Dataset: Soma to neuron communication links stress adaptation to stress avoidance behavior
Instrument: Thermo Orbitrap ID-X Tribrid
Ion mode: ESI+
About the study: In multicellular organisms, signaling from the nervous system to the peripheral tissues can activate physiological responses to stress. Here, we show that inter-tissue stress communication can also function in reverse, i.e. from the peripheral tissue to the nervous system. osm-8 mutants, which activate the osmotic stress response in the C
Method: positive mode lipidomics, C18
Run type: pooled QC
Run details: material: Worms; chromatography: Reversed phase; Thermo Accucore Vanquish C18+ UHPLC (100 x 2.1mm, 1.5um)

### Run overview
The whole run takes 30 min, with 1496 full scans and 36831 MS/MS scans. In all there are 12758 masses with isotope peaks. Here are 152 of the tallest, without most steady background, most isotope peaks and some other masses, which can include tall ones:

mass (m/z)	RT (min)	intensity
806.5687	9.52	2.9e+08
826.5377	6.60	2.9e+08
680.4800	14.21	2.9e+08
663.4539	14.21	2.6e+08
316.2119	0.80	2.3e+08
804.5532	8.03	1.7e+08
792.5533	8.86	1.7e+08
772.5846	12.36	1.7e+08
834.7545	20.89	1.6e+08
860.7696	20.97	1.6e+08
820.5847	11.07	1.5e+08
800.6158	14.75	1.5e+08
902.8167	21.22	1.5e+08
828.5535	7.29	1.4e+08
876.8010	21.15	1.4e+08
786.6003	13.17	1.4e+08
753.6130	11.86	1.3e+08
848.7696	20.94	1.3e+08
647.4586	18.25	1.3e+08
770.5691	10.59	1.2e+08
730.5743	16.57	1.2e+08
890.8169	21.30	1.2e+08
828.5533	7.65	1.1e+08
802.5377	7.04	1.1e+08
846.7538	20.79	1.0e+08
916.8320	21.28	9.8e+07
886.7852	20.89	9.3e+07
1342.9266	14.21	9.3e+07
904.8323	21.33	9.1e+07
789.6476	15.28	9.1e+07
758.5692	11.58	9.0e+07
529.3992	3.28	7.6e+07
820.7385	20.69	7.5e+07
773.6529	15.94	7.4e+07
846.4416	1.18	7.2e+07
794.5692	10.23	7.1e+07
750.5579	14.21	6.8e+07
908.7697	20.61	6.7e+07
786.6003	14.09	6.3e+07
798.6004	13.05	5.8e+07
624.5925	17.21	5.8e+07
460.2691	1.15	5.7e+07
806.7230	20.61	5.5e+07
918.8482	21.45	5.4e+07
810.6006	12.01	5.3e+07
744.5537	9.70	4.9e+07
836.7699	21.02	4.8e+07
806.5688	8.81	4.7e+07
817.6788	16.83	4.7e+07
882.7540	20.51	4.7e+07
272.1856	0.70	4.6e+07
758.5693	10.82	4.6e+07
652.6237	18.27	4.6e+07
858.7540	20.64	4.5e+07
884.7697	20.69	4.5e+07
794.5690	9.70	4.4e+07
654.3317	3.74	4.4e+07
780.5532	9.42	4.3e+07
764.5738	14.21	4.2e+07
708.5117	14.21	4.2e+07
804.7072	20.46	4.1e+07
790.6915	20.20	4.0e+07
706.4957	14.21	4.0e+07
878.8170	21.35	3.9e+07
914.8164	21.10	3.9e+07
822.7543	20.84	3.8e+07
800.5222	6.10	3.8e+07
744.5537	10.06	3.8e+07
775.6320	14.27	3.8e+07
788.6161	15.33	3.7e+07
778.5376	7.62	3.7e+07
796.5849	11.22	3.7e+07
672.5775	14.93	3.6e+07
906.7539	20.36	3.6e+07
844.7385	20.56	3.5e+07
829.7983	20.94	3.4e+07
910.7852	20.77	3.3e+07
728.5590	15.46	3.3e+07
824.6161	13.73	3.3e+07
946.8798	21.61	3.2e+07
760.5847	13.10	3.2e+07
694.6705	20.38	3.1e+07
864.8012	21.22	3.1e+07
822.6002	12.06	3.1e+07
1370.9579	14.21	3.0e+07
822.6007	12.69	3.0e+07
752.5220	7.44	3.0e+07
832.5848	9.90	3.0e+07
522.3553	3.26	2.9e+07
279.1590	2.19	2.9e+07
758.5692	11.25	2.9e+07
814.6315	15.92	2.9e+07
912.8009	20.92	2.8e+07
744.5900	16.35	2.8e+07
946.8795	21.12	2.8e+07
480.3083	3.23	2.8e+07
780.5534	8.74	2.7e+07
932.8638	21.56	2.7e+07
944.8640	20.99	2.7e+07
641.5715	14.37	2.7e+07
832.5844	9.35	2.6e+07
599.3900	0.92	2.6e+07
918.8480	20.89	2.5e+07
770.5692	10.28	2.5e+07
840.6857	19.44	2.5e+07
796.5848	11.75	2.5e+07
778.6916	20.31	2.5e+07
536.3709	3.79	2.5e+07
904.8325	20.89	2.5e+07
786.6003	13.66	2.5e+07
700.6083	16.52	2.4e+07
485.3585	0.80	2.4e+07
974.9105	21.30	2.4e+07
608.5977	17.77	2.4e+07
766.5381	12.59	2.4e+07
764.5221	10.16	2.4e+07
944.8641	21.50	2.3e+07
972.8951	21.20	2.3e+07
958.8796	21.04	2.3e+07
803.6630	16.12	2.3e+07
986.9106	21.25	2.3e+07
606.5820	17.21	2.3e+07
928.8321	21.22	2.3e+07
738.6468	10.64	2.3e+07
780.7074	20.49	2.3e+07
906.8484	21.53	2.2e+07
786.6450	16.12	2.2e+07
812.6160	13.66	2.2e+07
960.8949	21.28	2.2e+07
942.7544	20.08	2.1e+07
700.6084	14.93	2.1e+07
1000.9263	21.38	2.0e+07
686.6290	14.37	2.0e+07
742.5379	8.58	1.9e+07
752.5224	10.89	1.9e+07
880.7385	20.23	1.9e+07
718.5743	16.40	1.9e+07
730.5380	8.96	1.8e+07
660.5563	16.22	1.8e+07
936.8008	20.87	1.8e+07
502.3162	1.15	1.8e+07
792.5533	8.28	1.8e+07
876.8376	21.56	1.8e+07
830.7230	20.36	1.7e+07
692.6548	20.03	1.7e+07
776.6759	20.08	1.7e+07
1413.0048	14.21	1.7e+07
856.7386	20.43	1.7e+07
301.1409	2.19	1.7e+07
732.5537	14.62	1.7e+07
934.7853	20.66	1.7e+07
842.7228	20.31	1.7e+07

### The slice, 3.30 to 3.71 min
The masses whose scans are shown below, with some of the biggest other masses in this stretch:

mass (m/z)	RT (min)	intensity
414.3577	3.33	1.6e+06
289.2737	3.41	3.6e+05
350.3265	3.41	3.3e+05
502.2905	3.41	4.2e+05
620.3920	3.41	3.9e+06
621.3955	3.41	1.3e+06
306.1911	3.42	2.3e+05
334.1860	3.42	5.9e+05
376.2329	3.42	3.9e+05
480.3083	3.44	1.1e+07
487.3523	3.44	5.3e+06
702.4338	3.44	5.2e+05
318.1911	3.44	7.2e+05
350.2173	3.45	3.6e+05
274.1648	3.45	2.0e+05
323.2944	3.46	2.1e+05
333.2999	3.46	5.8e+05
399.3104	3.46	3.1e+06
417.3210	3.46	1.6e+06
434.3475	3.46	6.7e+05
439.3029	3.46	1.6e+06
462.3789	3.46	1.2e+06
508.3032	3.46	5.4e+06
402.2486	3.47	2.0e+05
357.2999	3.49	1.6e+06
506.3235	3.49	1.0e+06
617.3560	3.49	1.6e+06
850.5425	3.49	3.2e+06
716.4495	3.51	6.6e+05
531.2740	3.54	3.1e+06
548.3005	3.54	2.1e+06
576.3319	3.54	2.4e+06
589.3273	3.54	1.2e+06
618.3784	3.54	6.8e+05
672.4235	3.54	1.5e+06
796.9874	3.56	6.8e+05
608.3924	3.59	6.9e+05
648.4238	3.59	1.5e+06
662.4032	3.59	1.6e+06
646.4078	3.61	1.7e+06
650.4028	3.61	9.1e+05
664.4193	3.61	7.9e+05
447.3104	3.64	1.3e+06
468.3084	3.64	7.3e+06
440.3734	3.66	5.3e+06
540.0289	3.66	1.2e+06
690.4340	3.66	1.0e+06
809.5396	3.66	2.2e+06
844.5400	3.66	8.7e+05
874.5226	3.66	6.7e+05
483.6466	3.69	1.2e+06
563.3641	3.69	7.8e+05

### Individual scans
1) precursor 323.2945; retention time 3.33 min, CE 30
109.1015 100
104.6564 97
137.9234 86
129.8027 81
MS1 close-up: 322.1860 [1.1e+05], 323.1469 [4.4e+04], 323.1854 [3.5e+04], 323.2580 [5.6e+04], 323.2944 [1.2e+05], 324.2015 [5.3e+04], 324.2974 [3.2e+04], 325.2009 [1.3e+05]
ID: Best ion formula, uncertain: C21H39O2+. This scan alone may not settle the call. Much of the strong signal is not assigned to this ion. The spectrum may be mixed.

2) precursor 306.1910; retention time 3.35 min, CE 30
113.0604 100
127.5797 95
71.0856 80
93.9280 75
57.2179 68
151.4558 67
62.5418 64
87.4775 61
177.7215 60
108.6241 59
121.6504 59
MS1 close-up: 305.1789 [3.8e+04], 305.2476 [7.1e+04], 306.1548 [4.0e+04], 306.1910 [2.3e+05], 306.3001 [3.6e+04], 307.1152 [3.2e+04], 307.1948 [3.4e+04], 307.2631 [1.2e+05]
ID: Best ion formula, uncertain: C14H28NO6+. This scan alone may not settle the call. Much of the strong signal is not assigned to this ion.

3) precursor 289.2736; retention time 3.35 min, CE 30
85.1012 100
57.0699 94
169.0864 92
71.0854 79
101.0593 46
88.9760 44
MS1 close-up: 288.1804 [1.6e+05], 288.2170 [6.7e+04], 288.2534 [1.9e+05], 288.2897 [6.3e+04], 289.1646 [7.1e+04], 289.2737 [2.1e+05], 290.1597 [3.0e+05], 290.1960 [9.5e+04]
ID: Likely formula C17H36O3 ([M+H]+, ion C17H37O3+). Estimated probability 0.74.
Assigned peaks:
  57.0699 C4H9+
  71.0854 C5H11+
  85.1012 C6H13+
  101.0593 C5H9O2+

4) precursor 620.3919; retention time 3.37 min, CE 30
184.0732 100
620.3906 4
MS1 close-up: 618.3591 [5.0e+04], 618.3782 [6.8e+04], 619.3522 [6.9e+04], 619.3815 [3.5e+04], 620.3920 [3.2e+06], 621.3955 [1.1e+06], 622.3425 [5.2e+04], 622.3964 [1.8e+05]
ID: Best ion formula, uncertain: C31H59NO9P+.
Assigned peaks:
  184.0732 C5H15NO4P+
  620.3906 C31H59NO9P+ (precursor)

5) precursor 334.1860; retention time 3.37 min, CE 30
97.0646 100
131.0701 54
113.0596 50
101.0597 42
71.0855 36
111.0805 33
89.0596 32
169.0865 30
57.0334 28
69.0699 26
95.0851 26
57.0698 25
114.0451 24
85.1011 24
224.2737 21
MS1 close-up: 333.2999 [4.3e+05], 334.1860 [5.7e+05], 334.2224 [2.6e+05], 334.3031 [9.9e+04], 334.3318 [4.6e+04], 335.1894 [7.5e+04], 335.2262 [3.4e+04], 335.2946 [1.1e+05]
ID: The ion is C15H28NO7+. This scan alone may not settle the call. Estimated probability 0.95.
Assigned peaks:
  57.0334 C3H5O+
  57.0698 C4H9+
  69.0699 C5H9+
  71.0855 C5H11+
  85.1011 C6H13+
  89.0596 C4H9O2+
  95.0851 C7H11+
  97.0646 C6H9O+
  101.0597 C5H9O2+
  111.0805 C7H11O+
  113.0596 C6H9O2+
  131.0701 C6H11O3+
  169.0865 C9H13O3+

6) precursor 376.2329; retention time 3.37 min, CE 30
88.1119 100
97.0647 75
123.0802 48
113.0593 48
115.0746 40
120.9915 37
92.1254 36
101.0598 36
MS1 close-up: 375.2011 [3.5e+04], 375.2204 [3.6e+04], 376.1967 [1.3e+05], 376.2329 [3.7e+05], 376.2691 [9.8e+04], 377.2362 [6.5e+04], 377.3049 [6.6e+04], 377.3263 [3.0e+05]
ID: Best ion formula, uncertain: C18H34NO7+. Estimated probability 0.69.
Assigned peaks:
  88.1119 C5H14N+
  97.0647 C6H9O+
  101.0598 C5H9O2+
  113.0593 C6H9O2+
  115.0746 C6H11O2+
  123.0802 C8H11O+

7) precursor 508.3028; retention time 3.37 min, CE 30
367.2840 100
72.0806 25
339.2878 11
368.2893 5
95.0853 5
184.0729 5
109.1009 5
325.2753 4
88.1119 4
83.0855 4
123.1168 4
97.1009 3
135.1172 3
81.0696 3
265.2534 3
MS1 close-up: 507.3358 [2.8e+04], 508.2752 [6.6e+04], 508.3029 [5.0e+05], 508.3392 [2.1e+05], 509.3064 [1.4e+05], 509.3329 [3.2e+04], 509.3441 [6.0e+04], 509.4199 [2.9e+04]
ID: Likely formula C24H46NO8P ([M+H]+, ion C24H47NO8P+). Estimated probability 0.96. Class: Glycerophospholipids.
Assigned peaks:
  72.0806 C4H10N+
  83.0855 C6H11+
  88.1119 C5H14N+
  95.0853 C7H11+
  109.1009 C8H13+
  184.0729 C5H15NO4P+
  339.2878 C21H39O3+
  367.2840 C22H39O4+
Chance of each structure for C24H46NO8P [M+H]+:
  CCCCCCCCC=CCCCCCCCC(=O)OCC(COP(=O)(O)OCCN)OC=O (in silico) 0.07
  CCCCCCCCC=CCCCCCCCC(=O)OC(COC=O)COP(=O)(O)OCCN (in silico) 0.04
  not listed 0.89

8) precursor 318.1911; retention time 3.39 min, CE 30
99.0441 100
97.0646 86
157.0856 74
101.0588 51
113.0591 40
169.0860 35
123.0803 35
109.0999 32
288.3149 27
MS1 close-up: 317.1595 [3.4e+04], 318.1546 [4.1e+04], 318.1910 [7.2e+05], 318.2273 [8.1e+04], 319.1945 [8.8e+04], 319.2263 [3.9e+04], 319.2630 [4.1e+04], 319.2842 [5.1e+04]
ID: Best ion formula, uncertain: C15H28NO6+. Estimated probability 0.87.
Assigned peaks:
  97.0646 C6H9O+
  99.0441 C5H7O2+
  101.0588 C5H9O2+
  113.0591 C6H9O2+
  123.0803 C8H11O+
  157.0856 C8H13O3+
  169.0860 C9H13O3+

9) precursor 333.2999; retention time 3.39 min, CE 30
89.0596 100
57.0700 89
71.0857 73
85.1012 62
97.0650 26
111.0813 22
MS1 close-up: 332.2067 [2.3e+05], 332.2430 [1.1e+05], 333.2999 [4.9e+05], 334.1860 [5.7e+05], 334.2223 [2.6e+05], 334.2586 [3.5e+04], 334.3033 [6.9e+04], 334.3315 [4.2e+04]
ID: The ion is C19H41O4+. Estimated probability 1.00. Class: Organooxygen compounds.
Assigned peaks:
  57.0700 C4H9+
  71.0857 C5H11+
  85.1012 C6H13+
  97.0650 C6H9O+
  111.0813 C7H11O+

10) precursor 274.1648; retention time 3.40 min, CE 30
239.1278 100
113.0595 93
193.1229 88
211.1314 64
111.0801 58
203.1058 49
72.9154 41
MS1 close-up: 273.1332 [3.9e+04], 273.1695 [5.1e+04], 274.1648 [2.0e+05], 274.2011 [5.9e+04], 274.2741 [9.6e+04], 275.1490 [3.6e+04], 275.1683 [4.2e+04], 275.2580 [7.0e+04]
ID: Likely formula C13H20O5 ([M+NH4]+, ion C13H24NO5+). Estimated probability 0.96.
Assigned peaks:
  111.0801 C7H11O+
  113.0595 C6H9O2+
  193.1229 C12H17O2+
  203.1058 C13H15O2+
  239.1278 C13H19O4+

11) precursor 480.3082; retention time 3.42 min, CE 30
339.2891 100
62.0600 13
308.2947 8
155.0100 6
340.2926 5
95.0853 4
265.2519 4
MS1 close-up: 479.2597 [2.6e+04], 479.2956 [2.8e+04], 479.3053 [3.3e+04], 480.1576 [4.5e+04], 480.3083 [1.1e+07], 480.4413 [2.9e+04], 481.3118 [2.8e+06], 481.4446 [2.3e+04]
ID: lysophosphatidylethanolamine; LPE 18:1; C23H46NO7P; [M+H]+.
Assigned peaks:
  62.0600 C2H8NO+
  95.0853 C7H11+
  155.0100 C3H8O5P+
  308.2947 C20H38NO+
  339.2891 C21H39O3+

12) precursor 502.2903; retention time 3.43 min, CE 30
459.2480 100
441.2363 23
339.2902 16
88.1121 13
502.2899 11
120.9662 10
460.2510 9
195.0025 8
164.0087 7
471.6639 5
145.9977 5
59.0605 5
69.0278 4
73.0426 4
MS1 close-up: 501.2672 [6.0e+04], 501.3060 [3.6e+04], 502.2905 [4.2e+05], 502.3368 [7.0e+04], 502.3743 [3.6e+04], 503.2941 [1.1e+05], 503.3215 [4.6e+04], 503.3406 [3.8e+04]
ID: Comes out with scan 11, and the two masses fit one molecule, C23H46NO7P, as [M+H]+ there and [M+Na]+ here. C23H46NO7P, seen as [M+Na]+: LPE 18:1. The chain is known only by its carbons and double bonds. Class: lysophosphatidylethanolamine.
Assigned peaks:
  145.9977 C2H6NNaO3P+
  164.0087 C2H8NNaO4P+
  195.0025 C3H9NaO6P+
  441.2363 C21H39NaO6P+
  459.2480 C21H41NaO7P+
  502.2899 C23H46NNaO7P+ (precursor)

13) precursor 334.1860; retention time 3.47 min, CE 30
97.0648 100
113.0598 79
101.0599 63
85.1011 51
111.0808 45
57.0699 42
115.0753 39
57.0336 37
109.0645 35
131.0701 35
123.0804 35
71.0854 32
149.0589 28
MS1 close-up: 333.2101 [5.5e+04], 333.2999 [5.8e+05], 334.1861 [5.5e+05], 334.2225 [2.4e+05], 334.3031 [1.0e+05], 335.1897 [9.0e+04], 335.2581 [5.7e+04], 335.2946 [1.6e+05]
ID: The ion is C15H28NO7+. Estimated probability 0.97.
Assigned peaks:
  57.0336 C3H5O+
  57.0699 C4H9+
  71.0854 C5H11+
  85.1011 C6H13+
  97.0648 C6H9O+
  101.0599 C5H9O2+
  109.0645 C7H9O+
  111.0808 C7H11O+
  113.0598 C6H9O2+
  115.0753 C6H11O2+
  123.0804 C8H11O+
  131.0701 C6H11O3+
  149.0589 C9H9O2+

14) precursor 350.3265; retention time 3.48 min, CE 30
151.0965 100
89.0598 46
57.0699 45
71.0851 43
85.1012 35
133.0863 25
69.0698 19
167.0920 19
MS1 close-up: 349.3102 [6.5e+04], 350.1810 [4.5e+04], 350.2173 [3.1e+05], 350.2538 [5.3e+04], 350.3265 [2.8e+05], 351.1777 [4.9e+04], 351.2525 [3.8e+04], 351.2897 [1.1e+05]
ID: Tentatively 2-[2-(2-tridecoxyethoxy)ethoxy]ethanol, CCCCCCCCCCCCCOCCOCCOCCO or a related isomer (C19H40O4, [M+NH4]+). Estimated probability 0.57. Class: Organooxygen compounds. The spectrum may be mixed.
Assigned peaks:
  57.0699 C4H9+
  69.0698 C5H9+
  71.0851 C5H11+
  85.1012 C6H13+
  151.0965 C6H15O4+

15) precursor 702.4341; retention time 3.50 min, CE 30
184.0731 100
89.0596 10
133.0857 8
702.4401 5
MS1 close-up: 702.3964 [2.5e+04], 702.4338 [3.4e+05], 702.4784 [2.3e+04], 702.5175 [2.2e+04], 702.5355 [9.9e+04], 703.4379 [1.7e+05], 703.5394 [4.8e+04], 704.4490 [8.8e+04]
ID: Tentatively the lipid PS 30:3 (C36H64NO10P, [M+H]+). Estimated probability 0.54.
Assigned peaks:
  184.0731 C5H15NO4P+
  702.4401 C36H65NO10P+ (precursor)

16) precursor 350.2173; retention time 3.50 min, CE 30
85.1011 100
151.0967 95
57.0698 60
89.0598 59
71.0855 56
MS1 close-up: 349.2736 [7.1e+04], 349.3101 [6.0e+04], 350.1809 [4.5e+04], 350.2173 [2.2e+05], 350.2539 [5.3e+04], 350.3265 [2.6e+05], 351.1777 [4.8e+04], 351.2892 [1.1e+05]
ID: Best ion formula, uncertain: C16H32NO7+. Estimated probability 0.62. The spectrum may be mixed.
Assigned peaks:
  57.0698 C4H9+
  71.0855 C5H11+
  85.1011 C6H13+
  89.0598 C4H9O2+
  151.0967 C6H15O4+

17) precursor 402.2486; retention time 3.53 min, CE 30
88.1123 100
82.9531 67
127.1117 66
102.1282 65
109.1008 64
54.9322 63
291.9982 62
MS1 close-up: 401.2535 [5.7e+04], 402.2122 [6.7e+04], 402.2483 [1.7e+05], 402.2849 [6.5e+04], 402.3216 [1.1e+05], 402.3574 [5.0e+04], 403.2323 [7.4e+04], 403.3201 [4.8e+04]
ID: Best ion formula, uncertain: C20H36NO7+. This scan alone may not settle the call. Estimated probability 0.79. The spectrum may be mixed.
Assigned peaks:
  88.1123 C5H14N+
  102.1282 C6H16N+
  109.1008 C8H13+
  127.1117 C8H15O+

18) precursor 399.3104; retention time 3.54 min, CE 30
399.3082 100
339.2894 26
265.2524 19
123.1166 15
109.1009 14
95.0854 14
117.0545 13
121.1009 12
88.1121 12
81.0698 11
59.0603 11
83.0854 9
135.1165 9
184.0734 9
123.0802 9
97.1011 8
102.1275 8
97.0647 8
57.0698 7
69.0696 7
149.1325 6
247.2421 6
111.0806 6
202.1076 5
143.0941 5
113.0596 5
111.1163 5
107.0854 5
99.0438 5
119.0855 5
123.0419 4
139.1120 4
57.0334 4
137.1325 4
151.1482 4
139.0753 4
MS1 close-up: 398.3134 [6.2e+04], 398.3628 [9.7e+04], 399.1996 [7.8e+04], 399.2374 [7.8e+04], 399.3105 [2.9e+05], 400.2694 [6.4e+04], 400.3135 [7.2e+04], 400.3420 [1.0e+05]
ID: Mass differences fit C2H4O2 to 339.2894. Low-mass fragments fit 151.1482 C11H19+, 149.1325 C11H17+, 139.0753 C8H11O2+, 137.1325 C10H17+, 135.1165 C10H15+, 123.1166 C9H15+, 123.0802 C8H11O+, 121.1009 C9H13+, 119.0855 C9H11+, 117.0545 C5H9O3+, 113.0596 C6H9O2+, 111.1163 C8H15+, 111.0806 C7H11O+, 109.1009 C8H13+, 107.0854 C8H11+, 102.1275 C6H16N+, 99.0438 C5H7O2+, 97.1011 C7H13+, 97.0647 C6H9O+, 95.0854 C7H11+, 88.1121 C5H14N+, 83.0854 C6H11+, 81.0698 C6H9+, 69.0696 C5H9+, 59.0603 C2H7N2+, 57.0698 C4H9+, 57.0334 C3H5O+. The spectrum may be mixed.

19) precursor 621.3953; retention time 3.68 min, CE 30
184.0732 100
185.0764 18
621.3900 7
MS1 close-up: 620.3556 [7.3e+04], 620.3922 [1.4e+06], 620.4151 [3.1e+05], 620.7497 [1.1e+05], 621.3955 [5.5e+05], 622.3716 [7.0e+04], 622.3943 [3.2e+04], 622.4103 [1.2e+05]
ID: The ion is C31H59NO9P+. Estimated probability 0.96. Class: Glycerophospholipids. The selected precursor is its M+1 isotope peak.

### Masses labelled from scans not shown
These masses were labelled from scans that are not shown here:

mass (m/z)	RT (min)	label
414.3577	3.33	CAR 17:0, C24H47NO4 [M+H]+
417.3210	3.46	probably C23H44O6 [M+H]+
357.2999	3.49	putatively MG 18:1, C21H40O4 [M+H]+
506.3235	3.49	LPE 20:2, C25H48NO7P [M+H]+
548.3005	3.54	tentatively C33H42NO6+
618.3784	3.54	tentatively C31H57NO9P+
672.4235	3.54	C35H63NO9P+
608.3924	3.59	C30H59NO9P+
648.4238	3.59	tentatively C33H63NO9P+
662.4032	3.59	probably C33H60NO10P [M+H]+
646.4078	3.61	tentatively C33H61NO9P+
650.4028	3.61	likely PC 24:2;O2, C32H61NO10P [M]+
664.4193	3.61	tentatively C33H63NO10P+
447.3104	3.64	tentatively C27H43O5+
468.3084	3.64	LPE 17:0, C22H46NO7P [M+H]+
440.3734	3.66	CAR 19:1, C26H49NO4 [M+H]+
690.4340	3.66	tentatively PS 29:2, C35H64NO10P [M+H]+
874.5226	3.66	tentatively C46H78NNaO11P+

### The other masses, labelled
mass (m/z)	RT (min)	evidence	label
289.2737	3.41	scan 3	probably C17H36O3 [M+H]+
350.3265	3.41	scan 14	tentatively 2-[2-(2-tridecoxyethoxy)ethoxy]ethanol or an isomer, C19H40O4 [M+NH4]+ (the spectrum may be mixed), usually a lab contaminant
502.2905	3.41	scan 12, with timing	probably [M+Na]+ of the molecule that gives 480.3083 (LPE 18:1)
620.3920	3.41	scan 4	tentatively C31H59NO9P+
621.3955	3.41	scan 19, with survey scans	probably an isotope peak of 620.3920
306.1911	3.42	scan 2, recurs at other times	tentatively C14H28NO6+ (the spectrum may be mixed) (perhaps background, or a peak's tail)
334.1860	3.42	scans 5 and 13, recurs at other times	probably C15H28NO7+ (perhaps background, or a peak's tail)
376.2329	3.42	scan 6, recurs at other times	tentatively C18H34NO7+ (perhaps background, or a peak's tail)
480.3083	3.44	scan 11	LPE 18:1, C23H46NO7P [M+H]+
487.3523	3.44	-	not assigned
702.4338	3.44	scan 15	tentatively PS 30:3, C36H64NO10P [M+H]+
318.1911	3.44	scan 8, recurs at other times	tentatively C15H28NO6+ (perhaps background, or a peak's tail)
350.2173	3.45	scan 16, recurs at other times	tentatively C16H32NO7+ (the spectrum may be mixed) (perhaps background, or a peak's tail)
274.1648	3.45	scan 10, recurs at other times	probably C13H20O5 [M+NH4]+ (perhaps background, or a peak's tail)
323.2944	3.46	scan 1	tentatively C21H39O2+ (the spectrum may be mixed)
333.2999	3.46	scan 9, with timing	probably [M+H]+ of the molecule that gives 350.3265 (tentatively 2-[2-(2-tridecoxyethoxy)ethoxy]ethanol or an isomer), usually a lab contaminant
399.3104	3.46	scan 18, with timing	probably [M+H-H2O]+ of the molecule that gives 417.3210 (C23H44O6)
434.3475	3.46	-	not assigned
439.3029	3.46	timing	probably [M+Na]+ of the molecule that gives 417.3210 (C23H44O6)
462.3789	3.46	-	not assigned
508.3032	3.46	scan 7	probably C24H46NO8P [M+H]+
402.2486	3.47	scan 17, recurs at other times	tentatively C20H36NO7+ (the spectrum may be mixed) (perhaps background, or a peak's tail)
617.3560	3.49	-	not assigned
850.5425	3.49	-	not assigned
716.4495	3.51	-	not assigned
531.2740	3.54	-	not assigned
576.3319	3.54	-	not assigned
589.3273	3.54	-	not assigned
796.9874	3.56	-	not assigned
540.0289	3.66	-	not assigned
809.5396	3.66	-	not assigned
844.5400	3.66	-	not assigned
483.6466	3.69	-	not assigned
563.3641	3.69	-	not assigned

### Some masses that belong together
- At 3.41 min, 2 masses probably come from one molecule, tentatively 2-[2-(2-tridecoxyethoxy)ethoxy]ethanol or an isomer (C19H40O4), usually a lab contaminant: 350.3265 [M+NH4]+ and 333.2999 [M+H]+.
- At 3.44 min, 2 masses probably come from one molecule, LPE 18:1 (C23H46NO7P): 480.3083 [M+H]+ and 502.2905 [M+Na]+.
- At 3.46 min, 3 masses probably come from one molecule, C23H44O6: 417.3210 [M+H]+, 439.3029 [M+Na]+ and 399.3104 [M+H-H2O]+.